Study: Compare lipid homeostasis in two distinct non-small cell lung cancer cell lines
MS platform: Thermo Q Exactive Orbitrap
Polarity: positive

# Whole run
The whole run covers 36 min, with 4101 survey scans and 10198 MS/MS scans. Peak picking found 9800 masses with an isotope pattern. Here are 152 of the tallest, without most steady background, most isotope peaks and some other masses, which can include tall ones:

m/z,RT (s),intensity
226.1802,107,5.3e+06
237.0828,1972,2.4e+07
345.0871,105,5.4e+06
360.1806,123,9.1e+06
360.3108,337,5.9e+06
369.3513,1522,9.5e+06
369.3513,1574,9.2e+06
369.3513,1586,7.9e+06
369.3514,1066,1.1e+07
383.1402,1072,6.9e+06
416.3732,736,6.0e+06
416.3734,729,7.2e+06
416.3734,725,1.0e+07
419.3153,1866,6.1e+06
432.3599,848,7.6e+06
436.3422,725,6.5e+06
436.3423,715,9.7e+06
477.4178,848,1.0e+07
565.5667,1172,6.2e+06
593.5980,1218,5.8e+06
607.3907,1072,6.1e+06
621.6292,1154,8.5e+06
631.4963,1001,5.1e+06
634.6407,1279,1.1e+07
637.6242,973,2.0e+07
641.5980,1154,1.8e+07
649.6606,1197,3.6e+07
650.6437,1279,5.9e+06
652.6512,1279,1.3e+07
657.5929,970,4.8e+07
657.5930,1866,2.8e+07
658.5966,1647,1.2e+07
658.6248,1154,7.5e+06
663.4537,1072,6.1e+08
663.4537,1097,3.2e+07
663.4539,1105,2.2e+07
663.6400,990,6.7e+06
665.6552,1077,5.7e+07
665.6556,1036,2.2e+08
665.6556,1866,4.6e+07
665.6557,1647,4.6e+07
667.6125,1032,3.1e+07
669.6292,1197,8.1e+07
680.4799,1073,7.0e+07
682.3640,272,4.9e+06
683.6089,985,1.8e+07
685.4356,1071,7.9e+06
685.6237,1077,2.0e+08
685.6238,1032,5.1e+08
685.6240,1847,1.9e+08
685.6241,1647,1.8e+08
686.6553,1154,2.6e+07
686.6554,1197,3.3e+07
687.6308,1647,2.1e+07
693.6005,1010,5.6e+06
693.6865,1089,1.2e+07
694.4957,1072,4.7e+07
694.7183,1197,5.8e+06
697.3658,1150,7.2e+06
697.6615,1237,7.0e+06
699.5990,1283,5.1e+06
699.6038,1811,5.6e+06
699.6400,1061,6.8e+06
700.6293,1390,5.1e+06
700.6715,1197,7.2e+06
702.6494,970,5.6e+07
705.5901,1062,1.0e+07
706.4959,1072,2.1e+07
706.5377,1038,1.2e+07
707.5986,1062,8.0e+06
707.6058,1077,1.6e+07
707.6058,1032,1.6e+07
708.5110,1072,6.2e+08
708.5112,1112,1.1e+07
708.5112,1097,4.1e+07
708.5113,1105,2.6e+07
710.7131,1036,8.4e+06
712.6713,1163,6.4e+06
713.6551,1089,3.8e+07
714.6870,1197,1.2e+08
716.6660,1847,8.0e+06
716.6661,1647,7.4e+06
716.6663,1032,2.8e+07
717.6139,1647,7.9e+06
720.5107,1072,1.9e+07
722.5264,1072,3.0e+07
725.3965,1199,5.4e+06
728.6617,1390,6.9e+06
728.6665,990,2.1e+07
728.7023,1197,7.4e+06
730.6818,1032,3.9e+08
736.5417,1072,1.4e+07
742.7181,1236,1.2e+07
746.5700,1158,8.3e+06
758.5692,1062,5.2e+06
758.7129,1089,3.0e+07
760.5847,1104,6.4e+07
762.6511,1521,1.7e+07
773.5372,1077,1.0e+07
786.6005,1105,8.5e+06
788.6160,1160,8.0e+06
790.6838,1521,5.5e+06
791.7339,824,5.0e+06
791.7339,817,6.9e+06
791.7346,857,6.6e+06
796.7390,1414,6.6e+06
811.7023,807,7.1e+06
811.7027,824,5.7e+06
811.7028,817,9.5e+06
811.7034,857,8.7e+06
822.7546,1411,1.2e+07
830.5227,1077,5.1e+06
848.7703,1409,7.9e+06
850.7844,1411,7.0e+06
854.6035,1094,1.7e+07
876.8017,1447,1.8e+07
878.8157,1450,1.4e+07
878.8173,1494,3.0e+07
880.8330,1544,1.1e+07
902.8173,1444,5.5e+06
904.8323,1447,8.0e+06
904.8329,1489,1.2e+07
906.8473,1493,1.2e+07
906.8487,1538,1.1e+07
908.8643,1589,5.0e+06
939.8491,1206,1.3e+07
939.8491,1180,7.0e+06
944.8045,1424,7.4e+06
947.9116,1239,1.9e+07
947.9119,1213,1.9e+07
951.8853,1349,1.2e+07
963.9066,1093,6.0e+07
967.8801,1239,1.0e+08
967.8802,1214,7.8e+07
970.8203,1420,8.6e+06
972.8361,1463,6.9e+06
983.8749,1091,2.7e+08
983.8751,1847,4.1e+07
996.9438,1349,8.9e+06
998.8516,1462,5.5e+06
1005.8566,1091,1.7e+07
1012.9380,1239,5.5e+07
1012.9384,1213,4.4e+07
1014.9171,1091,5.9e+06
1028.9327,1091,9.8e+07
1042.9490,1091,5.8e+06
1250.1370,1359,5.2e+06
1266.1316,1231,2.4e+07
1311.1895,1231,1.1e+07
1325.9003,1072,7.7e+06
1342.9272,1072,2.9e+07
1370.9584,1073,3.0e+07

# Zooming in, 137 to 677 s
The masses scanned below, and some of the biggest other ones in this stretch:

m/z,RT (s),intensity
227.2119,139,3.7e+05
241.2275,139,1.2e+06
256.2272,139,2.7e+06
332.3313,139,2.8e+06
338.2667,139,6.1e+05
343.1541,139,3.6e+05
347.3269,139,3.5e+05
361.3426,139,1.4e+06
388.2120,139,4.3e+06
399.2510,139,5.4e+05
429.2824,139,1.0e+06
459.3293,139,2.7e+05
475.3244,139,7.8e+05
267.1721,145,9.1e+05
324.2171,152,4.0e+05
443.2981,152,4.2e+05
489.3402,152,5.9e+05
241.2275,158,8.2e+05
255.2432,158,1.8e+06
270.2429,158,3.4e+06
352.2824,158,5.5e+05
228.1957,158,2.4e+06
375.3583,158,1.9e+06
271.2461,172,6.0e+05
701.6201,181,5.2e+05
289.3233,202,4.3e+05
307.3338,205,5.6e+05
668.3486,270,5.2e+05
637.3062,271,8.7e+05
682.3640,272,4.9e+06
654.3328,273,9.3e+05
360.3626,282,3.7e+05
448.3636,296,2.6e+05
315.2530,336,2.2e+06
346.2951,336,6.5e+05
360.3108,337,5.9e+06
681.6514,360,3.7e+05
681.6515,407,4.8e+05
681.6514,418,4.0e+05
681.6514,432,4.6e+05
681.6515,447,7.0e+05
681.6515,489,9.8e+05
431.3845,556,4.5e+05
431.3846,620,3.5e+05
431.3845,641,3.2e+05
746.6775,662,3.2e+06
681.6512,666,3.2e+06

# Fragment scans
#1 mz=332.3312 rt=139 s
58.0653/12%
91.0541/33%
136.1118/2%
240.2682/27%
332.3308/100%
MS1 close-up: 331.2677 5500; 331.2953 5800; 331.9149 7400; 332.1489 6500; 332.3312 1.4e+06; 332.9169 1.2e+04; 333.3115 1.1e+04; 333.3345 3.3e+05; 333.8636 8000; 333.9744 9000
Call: Composition C23H42N+; not identified further. (p = 1.00). Likely class: Benzene and substituted derivatives.
Peak formulas, by exact mass: 58.0653 C3H8N+ | 91.0541 C7H7+ | 136.1118 C9H14N+ | 240.2682 C16H34N+ | 332.3308 C23H42N+ (precursor)

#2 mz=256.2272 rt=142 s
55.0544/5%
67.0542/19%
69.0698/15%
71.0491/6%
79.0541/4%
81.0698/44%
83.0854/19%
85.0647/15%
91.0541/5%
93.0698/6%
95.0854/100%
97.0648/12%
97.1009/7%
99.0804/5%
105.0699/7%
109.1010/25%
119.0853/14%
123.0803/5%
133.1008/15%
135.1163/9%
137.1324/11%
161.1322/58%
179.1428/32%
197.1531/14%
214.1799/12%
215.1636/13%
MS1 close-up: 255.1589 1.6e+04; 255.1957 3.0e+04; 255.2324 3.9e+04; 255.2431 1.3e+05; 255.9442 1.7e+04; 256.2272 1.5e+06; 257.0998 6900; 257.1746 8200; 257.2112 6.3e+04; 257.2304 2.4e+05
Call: C15H30NO2+ fits the precursor's mass; [M+H]+ of C15H29NO2. Structure not assigned.
Peak formulas, by exact mass: 55.0544 C4H7+ | 67.0542 C5H7+ | 69.0698 C5H9+ | 71.0491 C4H7O+ | 79.0541 C6H7+ | 81.0698 C6H9+ | 83.0854 C6H11+ | 85.0647 C5H9O+ | 91.0541 C7H7+ | 93.0698 C7H9+ | 95.0854 C7H11+ | 97.0648 C6H9O+ | 97.1009 C7H13+ | 99.0804 C6H11O+ | 105.0699 C8H9+ | 109.1010 C8H13+ | 119.0853 C9H11+ | 123.0803 C8H11O+ | 133.1008 C10H13+ | 135.1163 C10H15+ | 137.1324 C10H17+ | 161.1322 C12H17+ | 179.1428 C12H19O+ | 197.1531 C12H21O2+ | 214.1799 C12H24NO2+

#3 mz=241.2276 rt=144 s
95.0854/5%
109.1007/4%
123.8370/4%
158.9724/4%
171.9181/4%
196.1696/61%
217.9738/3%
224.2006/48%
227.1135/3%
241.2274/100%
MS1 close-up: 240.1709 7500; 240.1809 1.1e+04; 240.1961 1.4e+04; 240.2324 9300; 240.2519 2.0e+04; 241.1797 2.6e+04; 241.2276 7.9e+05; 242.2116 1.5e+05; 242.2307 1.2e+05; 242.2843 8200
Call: Composition C14H29N2O+; not identified further. (p = 0.98).
Peak formulas, by exact mass: 95.0854 C7H11+ | 109.1007 C8H13+ | 196.1696 C12H22NO+ | 224.2006 C14H26NO+ | 241.2274 C14H29N2O+ (precursor)

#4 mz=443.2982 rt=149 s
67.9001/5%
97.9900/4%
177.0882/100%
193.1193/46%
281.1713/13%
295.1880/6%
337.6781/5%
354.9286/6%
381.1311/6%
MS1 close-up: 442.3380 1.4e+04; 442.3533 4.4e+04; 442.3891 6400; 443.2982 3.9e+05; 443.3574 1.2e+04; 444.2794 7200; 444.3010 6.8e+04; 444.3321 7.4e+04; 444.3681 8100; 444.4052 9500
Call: Candidate ion formulas, none certain: C22H44NaO7+ 0.16. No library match.

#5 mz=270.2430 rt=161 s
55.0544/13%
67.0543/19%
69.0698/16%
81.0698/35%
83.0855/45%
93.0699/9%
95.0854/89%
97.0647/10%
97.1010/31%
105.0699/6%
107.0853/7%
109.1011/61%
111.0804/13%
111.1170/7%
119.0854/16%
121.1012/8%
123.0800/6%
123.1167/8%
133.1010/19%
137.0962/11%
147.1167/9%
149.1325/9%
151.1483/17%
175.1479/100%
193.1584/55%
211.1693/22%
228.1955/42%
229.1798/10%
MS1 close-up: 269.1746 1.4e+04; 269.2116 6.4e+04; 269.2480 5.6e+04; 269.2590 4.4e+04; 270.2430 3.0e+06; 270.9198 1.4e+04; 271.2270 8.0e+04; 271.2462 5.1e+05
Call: Composition C16H32NO2+; not identified further. (p = 0.90).
Peak formulas, by exact mass: 55.0544 C4H7+ | 67.0543 C5H7+ | 69.0698 C5H9+ | 81.0698 C6H9+ | 83.0855 C6H11+ | 93.0699 C7H9+ | 95.0854 C7H11+ | 97.0647 C6H9O+ | 97.1010 C7H13+ | 105.0699 C8H9+ | 107.0853 C8H11+ | 109.1011 C8H13+ | 111.0804 C7H11O+ | 111.1170 C8H15+ | 119.0854 C9H11+ | 121.1012 C9H13+ | 123.0800 C8H11O+ | 123.1167 C9H15+ | 133.1010 C10H13+ | 137.0962 C9H13O+ | 147.1167 C11H15+ | 151.1483 C11H19+ | 175.1479 C13H19+ | 193.1584 C13H21O+ | 211.1693 C13H23O2+ | 228.1955 C13H26NO2+

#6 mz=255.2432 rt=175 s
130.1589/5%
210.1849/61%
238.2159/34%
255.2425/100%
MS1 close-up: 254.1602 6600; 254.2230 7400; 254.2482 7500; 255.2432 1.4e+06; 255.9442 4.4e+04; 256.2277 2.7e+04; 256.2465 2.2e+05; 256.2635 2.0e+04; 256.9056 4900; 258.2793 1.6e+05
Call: Best ion formula, uncertain: C15H31N2O+. (p = 0.80).
Peak formulas, by exact mass: 130.1589 C8H20N+ | 210.1849 C13H24NO+ | 238.2159 C15H28NO+ | 255.2425 C15H31N2O+ (precursor)

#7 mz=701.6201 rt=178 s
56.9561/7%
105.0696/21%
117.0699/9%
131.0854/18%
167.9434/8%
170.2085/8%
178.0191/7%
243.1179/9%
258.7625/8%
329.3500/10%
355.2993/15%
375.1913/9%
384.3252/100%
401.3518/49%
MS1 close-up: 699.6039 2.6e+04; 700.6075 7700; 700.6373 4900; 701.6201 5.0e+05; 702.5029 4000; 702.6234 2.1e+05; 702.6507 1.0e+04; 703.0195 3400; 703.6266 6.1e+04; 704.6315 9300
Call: [M+H]+ of C44H80N2O4; a weak lead is CCCCCCC(O)CCCCCCCCCCC(=O)NCc1cccc(CNC(=O)CCCCCCCCCCC(O)CCCCCC)c1 or something close to it. (p = 0.50).
Peak formulas, by exact mass: 105.0696 C8H9+ | 117.0699 C9H9+ | 131.0854 C10H11+ | 355.2993 C25H39O+ | 384.3252 C26H42NO+ | 401.3518 C26H45N2O+

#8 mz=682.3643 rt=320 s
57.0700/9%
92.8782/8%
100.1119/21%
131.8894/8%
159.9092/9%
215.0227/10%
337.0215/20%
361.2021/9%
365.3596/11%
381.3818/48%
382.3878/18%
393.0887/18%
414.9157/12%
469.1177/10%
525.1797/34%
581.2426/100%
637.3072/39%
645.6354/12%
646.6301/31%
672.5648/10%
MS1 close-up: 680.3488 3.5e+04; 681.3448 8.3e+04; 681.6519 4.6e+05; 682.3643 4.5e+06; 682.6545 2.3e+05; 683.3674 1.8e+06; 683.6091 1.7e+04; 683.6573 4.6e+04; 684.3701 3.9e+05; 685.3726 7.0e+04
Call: Mass differences fit C2H7N to 637.3072. Fragments with one fitting formula: 100.1119 C6H14N+, 57.0700 C4H9+. No confident formula. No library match.

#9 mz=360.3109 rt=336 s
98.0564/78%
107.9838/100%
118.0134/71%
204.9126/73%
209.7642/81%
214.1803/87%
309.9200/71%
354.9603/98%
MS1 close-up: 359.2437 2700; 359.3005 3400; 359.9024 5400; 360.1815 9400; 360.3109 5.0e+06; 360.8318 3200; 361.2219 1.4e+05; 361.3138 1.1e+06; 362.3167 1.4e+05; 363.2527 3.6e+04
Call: Best ion formula, uncertain: C20H42NO4+.

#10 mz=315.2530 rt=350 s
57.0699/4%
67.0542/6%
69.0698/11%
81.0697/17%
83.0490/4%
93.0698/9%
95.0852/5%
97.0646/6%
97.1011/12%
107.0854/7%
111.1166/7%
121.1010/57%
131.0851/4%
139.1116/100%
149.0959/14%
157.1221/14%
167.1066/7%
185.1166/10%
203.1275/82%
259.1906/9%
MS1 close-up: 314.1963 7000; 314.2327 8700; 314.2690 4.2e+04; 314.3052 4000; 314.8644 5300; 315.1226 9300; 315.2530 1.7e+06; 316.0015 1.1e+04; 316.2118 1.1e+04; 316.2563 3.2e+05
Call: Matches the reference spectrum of Dibutyl sebacate. Formula C18H34O4, ion [M+H]+, structure C(CCCCC(=O)OCCCC)CCCC(=O)OCCCC.
Peak formulas, by exact mass: 57.0699 C4H9+ from *CCCC | 67.0542 C5H7+ | 69.0698 C5H9+ | 81.0697 C6H9+ | 83.0490 C5H7O+ | 93.0698 C7H9+ | 95.0852 C7H11+ | 97.0646 C6H9O+ | 97.1011 C7H13+ | 107.0854 C8H11+ | 111.1166 C8H15+ | 121.1010 C9H13+ | 131.0851 C10H11+ | 139.1116 C9H15O+ | 149.0959 C10H13O+ | 157.1221 C9H17O2+ from *CCCCC(=O)OCCCC | 167.1066 C10H15O2+ | 185.1166 C10H17O3+ | 203.1275 C10H19O4+ | 259.1906 C14H27O4+ from *OC(=O)CCCCCCCCC(=O)OCCCC

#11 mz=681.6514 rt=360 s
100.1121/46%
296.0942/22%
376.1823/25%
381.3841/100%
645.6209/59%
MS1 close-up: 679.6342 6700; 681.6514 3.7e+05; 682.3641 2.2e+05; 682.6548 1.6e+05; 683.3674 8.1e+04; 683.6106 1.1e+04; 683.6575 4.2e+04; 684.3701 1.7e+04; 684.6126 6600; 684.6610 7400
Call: Best ion formula, uncertain: C42H85N2O4+. (p = 0.70).
Peak formulas, by exact mass: 100.1121 C6H14N+ | 381.3841 C24H49N2O+

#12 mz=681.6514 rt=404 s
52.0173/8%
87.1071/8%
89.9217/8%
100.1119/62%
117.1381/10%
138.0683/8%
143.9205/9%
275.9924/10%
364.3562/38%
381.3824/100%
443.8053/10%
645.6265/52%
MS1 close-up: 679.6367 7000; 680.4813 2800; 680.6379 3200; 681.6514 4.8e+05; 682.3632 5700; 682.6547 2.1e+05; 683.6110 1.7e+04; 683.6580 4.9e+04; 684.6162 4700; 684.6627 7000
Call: Ion C42H85N2O4+, likely [M+H]+ of C42H84N2O4; structure open. (p = 0.97). Likely class: Fatty Acyls.
Peak formulas, by exact mass: 52.0173 C3H2N+ | 100.1119 C6H14N+ | 117.1381 C6H17N2+ | 364.3562 C24H46NO+ | 381.3824 C24H49N2O+ | 645.6265 C42H81N2O2+
Structure candidates for C42H84N2O4 [M+H]+, most likely first: CCCCCCC(O)CCCCCCCCCCC(=O)NCCCCCCNC(=O)CCCCCCCCCCC(O)CCCCCC: 57% | something else: 43%

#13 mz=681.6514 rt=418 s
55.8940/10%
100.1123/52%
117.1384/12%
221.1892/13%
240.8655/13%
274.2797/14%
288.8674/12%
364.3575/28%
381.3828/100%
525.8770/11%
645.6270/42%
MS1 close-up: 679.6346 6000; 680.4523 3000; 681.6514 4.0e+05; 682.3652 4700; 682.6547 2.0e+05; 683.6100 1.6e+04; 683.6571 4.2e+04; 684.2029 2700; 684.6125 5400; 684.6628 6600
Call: Ion C42H85N2O4+, likely [M+H]+ of C42H84N2O4; structure open. (p = 0.96). Likely class: Fatty Acyls.
Peak formulas, by exact mass: 100.1123 C6H14N+ | 117.1384 C6H17N2+ | 221.1892 C15H25O+ | 364.3575 C24H46NO+ | 381.3828 C24H49N2O+ | 645.6270 C42H81N2O2+
Structure candidates for C42H84N2O4 [M+H]+, most likely first: CCCCCCC(O)CCCCCCCCCCC(=O)NCCCCCCNC(=O)CCCCCCCCCCC(O)CCCCCC: 57% | something else: 43%

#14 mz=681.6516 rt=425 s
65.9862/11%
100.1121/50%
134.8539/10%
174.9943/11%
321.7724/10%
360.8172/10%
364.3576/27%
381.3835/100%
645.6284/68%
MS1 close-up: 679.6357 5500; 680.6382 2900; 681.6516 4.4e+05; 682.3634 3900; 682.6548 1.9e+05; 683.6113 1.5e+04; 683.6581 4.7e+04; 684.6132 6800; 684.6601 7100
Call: Ion C42H85N2O4+, likely [M+H]+ of C42H84N2O4; structure open. (p = 0.97). Likely class: Fatty Acyls.
Peak formulas, by exact mass: 100.1121 C6H14N+ | 364.3576 C24H46NO+ | 381.3835 C24H49N2O+ | 645.6284 C42H81N2O2+
Structure candidates for C42H84N2O4 [M+H]+, most likely first: CCCCCCC(O)CCCCCCCCCCC(=O)NCCCCCCNC(=O)CCCCCCCCCCC(O)CCCCCC: 57% | something else: 43%

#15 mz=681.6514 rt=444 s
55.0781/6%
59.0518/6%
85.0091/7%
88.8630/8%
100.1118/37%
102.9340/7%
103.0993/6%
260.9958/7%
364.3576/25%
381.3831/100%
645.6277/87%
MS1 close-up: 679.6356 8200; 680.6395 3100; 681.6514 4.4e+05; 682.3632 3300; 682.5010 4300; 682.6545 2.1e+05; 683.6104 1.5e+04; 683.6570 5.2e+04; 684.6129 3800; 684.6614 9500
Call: Ion C42H85N2O4+, likely [M+H]+ of C42H84N2O4; structure open. (p = 0.97). Likely class: Fatty Acyls.
Peak formulas, by exact mass: 100.1118 C6H14N+ | 364.3576 C24H46NO+ | 381.3831 C24H49N2O+ | 645.6277 C42H81N2O2+
Structure candidates for C42H84N2O4 [M+H]+, most likely first: CCCCCCC(O)CCCCCCCCCCC(=O)NCCCCCCNC(=O)CCCCCCCCCCC(O)CCCCCC: 57% | something else: 43%

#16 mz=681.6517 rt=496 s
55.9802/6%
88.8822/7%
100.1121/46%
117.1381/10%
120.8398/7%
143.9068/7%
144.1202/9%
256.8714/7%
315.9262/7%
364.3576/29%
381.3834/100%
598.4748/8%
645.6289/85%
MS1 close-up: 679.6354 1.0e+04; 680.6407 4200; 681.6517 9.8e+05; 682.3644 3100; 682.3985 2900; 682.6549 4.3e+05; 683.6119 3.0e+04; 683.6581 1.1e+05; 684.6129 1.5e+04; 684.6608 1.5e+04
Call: Ion C42H85N2O4+, likely [M+H]+ of C42H84N2O4; structure open. (p = 0.97). Likely class: Fatty Acyls.
Peak formulas, by exact mass: 100.1121 C6H14N+ | 117.1381 C6H17N2+ | 364.3576 C24H46NO+ | 381.3834 C24H49N2O+ | 645.6289 C42H81N2O2+
Structure candidates for C42H84N2O4 [M+H]+, most likely first: CCCCCCC(O)CCCCCCCCCCC(=O)NCCCCCCNC(=O)CCCCCCCCCCC(O)CCCCCC: 57% | something else: 43%

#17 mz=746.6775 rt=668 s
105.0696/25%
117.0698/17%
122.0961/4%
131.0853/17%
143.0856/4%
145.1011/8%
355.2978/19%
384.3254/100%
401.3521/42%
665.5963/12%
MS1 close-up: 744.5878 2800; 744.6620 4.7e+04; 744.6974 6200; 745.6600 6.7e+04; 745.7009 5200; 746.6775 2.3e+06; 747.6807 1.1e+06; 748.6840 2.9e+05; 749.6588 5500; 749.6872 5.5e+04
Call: Fragments with one fitting formula: 145.1011 C11H13+, 131.0853 C10H11+, 117.0698 C9H9+, 105.0696 C8H9+. No confident formula. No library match.

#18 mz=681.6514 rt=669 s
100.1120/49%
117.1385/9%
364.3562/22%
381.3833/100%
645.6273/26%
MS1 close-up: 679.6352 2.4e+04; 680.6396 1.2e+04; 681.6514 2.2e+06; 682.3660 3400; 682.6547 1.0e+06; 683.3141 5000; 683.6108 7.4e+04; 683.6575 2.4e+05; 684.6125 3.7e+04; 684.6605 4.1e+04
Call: [M+H]+ of C42H84N2O4; a weak lead is CCCCCCC(O)CCCCCCCCCCC(=O)NCCCCCCNC(=O)CCCCCCCCCCC(O)CCCCCC or something close to it. (p = 0.51).
Peak formulas, by exact mass: 100.1120 C6H14N+ | 117.1385 C6H17N2+ | 364.3562 C24H46NO+ | 381.3833 C24H49N2O+ | 645.6273 C42H81N2O2+

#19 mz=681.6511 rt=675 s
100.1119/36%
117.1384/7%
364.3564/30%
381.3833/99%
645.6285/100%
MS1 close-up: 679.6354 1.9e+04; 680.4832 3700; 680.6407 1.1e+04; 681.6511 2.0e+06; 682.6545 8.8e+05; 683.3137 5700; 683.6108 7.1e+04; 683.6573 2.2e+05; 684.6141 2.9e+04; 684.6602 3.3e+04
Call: [M+H]+ of C42H84N2O4; a weak lead is CCCCCCC(O)CCCCCCCCCCC(=O)NCCCCCCNC(=O)CCCCCCCCCCC(O)CCCCCC or something close to it. (p = 0.51). Likely class: Fatty Acyls.
Peak formulas, by exact mass: 100.1119 C6H14N+ | 117.1384 C6H17N2+ | 364.3564 C24H46NO+ | 381.3833 C24H49N2O+ | 645.6285 C42H81N2O2+

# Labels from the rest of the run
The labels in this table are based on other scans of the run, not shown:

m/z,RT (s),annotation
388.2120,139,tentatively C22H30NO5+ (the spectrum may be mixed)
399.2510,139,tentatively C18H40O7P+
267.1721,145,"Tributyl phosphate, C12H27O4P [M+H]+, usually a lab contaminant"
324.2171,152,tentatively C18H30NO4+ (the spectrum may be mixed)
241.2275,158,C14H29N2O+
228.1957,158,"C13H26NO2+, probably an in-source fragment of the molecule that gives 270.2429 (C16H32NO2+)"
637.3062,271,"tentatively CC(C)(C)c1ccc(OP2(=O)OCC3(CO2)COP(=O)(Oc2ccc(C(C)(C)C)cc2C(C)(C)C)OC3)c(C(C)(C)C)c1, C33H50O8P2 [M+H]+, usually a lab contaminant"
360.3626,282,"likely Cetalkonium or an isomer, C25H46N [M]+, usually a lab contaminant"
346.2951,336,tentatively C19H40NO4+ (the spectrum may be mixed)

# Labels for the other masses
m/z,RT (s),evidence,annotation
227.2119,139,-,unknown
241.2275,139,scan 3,C14H29N2O+
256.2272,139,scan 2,probably C15H29NO2 [M+H]+
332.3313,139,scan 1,C23H42N+
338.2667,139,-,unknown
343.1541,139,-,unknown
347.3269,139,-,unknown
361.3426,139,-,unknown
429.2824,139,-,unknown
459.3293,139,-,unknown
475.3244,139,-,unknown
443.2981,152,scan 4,unknown
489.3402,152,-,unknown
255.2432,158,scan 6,tentatively C15H31N2O+
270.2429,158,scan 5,C16H32NO2+
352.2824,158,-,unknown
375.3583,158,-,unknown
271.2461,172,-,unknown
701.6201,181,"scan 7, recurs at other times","tentatively CCCCCCC(O)CCCCCCCCCCC(=O)NCc1cccc(CNC(=O)CCCCCCCCCCC(O)CCCCCC)c1 or an isomer, C44H80N2O4 [M+H]+, usually a lab contaminant (perhaps background, or a peak's tail)"
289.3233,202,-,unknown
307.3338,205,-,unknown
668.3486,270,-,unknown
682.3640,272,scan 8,unknown
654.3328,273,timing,"probably [M+NH4]+ of the molecule that gives 637.3062 (C33H50O8P2), usually a lab contaminant"
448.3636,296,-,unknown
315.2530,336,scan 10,"putatively Dibutyl sebacate, C18H34O4 [M+H]+, usually a lab contaminant"
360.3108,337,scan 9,tentatively C20H42NO4+
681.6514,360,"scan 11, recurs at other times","tentatively C42H85N2O4+ (perhaps background, or a peak's tail)"
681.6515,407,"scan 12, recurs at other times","probably C42H84N2O4 [M+H]+ (perhaps background, or a peak's tail)"
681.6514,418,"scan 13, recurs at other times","probably C42H84N2O4 [M+H]+ (perhaps background, or a peak's tail)"
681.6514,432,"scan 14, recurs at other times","probably C42H84N2O4 [M+H]+ (perhaps background, or a peak's tail)"
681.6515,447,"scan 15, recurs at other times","probably C42H84N2O4 [M+H]+ (perhaps background, or a peak's tail)"
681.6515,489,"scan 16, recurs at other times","probably C42H84N2O4 [M+H]+ (perhaps background, or a peak's tail)"
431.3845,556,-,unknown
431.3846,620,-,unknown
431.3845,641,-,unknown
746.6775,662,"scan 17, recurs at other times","unknown (perhaps background, or a peak's tail)"
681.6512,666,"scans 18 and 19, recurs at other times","tentatively CCCCCCC(O)CCCCCCCCCCC(=O)NCCCCCCNC(=O)CCCCCCCCCCC(O)CCCCCC or an isomer, C42H84N2O4 [M+H]+, usually a lab contaminant (perhaps background, or a peak's tail)"

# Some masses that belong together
- At 271 s, 2 masses probably come from one molecule, tentatively CC(C)(C)c1ccc(OP2(=O)OCC3(CO2)COP(=O)(Oc2ccc(C(C)(C)C)cc2C(C)(C)C)OC3)c(C(C)(C)C)c1 (C33H50O8P2), usually a lab contaminant: 637.3062 [M+H]+ and 654.3328 [M+NH4]+.